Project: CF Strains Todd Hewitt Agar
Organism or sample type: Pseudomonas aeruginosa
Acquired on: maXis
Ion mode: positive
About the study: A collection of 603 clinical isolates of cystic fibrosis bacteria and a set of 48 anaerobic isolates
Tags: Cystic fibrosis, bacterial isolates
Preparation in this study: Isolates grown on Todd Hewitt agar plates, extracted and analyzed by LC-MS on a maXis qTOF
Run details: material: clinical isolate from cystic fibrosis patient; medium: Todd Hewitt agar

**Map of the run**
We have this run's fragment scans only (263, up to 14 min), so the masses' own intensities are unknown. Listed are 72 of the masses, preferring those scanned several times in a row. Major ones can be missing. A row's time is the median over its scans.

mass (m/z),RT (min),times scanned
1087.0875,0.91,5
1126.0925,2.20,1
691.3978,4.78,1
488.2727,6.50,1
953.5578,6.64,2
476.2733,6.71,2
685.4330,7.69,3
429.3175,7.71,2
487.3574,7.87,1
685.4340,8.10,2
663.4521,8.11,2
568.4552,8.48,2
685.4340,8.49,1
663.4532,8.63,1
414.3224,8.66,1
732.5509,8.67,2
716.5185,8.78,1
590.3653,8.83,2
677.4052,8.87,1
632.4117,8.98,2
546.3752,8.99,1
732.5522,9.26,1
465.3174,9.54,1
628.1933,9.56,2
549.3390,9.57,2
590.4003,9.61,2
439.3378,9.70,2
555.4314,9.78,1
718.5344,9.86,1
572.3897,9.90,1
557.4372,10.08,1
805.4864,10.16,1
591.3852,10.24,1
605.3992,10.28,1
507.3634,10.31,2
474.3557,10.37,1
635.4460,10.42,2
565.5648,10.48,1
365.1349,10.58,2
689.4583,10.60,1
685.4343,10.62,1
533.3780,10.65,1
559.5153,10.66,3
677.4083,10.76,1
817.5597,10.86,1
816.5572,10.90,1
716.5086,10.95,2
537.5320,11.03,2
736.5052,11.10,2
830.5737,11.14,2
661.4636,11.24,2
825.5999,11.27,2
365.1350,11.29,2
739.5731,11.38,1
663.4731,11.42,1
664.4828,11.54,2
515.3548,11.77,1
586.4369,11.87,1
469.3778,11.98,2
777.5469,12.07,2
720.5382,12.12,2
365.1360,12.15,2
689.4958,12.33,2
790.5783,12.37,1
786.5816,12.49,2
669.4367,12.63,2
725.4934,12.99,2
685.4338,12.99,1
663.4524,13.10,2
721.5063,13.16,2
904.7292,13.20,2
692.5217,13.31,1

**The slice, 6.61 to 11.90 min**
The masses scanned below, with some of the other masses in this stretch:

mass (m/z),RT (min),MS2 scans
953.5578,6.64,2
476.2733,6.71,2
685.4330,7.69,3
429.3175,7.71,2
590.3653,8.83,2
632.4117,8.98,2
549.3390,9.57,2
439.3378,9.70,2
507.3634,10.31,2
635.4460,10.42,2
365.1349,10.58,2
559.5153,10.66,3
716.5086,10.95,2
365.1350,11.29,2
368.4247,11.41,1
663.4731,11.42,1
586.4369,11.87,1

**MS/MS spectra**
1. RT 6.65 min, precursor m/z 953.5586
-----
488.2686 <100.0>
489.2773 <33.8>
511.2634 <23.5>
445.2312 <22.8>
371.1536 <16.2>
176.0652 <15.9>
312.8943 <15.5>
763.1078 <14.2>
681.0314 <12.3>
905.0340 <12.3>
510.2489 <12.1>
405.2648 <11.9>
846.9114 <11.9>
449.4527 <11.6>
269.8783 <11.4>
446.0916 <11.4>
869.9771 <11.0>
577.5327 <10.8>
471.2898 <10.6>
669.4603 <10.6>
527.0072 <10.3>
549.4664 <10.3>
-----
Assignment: Best ion formula, uncertain: C44H88N2NaO14P2+. This ion alone may not settle the call.

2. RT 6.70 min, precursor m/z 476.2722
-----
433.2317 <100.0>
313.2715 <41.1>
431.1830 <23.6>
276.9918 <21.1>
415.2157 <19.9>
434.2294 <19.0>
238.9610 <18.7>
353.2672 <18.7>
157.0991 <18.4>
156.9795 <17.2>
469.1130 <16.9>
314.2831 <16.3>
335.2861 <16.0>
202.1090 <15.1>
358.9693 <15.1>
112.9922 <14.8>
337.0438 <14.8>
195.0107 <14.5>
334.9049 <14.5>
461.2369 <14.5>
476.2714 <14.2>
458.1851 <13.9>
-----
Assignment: Ion formula C21H44NNaO7P+; adduct and structure open. This scan alone may not settle the call.

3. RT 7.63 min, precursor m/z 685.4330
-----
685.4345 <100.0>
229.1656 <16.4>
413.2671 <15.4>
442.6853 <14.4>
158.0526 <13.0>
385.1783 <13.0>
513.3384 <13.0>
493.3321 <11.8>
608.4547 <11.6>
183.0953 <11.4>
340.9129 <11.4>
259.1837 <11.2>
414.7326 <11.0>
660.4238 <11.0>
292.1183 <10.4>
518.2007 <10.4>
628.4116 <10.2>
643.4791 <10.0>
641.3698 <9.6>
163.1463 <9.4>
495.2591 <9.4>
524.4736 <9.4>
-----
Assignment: Ion formula C42H63NaO4P+; adduct and structure open. This ion alone may not settle the call.

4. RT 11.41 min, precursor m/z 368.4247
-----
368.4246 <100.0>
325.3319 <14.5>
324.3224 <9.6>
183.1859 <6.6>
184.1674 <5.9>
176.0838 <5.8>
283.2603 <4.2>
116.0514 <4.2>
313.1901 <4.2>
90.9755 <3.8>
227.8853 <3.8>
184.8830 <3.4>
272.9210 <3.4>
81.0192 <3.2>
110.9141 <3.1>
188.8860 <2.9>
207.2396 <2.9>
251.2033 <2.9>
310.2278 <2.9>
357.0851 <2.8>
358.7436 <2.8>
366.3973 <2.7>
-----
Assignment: Best ion formula, uncertain: C25H54N+.

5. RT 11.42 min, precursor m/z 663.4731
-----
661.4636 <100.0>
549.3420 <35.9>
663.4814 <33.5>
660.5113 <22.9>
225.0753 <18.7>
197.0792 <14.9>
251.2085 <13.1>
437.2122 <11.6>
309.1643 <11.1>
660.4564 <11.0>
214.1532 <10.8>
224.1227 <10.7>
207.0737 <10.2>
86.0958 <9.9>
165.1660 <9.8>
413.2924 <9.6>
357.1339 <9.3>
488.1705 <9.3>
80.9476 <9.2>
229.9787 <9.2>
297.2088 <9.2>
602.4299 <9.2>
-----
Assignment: Fragments with one fitting formula: 86.0958 C5H12N+.

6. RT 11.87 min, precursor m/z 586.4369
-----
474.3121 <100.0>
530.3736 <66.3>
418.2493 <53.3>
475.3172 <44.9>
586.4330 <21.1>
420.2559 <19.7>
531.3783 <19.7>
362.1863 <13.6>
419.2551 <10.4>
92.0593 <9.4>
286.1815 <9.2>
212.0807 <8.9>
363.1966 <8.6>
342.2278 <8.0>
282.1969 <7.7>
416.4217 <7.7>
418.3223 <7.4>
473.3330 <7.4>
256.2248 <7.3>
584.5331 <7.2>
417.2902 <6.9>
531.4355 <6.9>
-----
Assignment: Ion C36H61NO3P+, likely [M+H]+ of C36H60NO3P; structure open. (p = 0.76). Likely class: Benzene and substituted derivatives.
Possible structures for C36H60NO3P [M+H]+ (probability): CCCCN(CCCC)P(=O)(Oc1ccc(C(C)(C)C)cc1C(C)(C)C)Oc1ccc(C(C)(C)C)cc1C(C)(C)C (in silico): 0.11; CC(C)(C)c1cc(C(C)(C)C)c(OP(N)(=O)Oc2c(C(C)(C)C)cc(C(C)(C)C)cc2C(C)(C)C)c(C(C)(C)C)c1 (in silico): 0.03; something else: 0.86
Annotated peaks: 586.4330: precursor; 530.3736: C32H53NO3P+ (C4H8 lost); 474.3121: C28H45NO3P+; 418.2493: C24H37NO3P+; 416.4217: C29H54N+; 362.1863: C20H29NO3P+

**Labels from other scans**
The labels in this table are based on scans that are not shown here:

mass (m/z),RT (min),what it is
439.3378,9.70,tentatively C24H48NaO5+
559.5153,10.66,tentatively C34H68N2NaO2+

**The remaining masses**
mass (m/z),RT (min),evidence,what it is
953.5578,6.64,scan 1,tentatively C44H88N2NaO14P2+
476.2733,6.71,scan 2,probably C21H44NNaO7P+
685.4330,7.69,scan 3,probably C42H63NaO4P+
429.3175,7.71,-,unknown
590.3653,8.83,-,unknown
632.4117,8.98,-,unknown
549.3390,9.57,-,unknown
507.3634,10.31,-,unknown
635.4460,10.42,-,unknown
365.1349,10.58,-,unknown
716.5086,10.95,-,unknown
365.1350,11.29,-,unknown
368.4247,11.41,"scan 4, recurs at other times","tentatively C25H54N+ (perhaps background, or a peak's tail)"
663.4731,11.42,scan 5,unknown
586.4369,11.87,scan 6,probably C36H60NO3P [M+H]+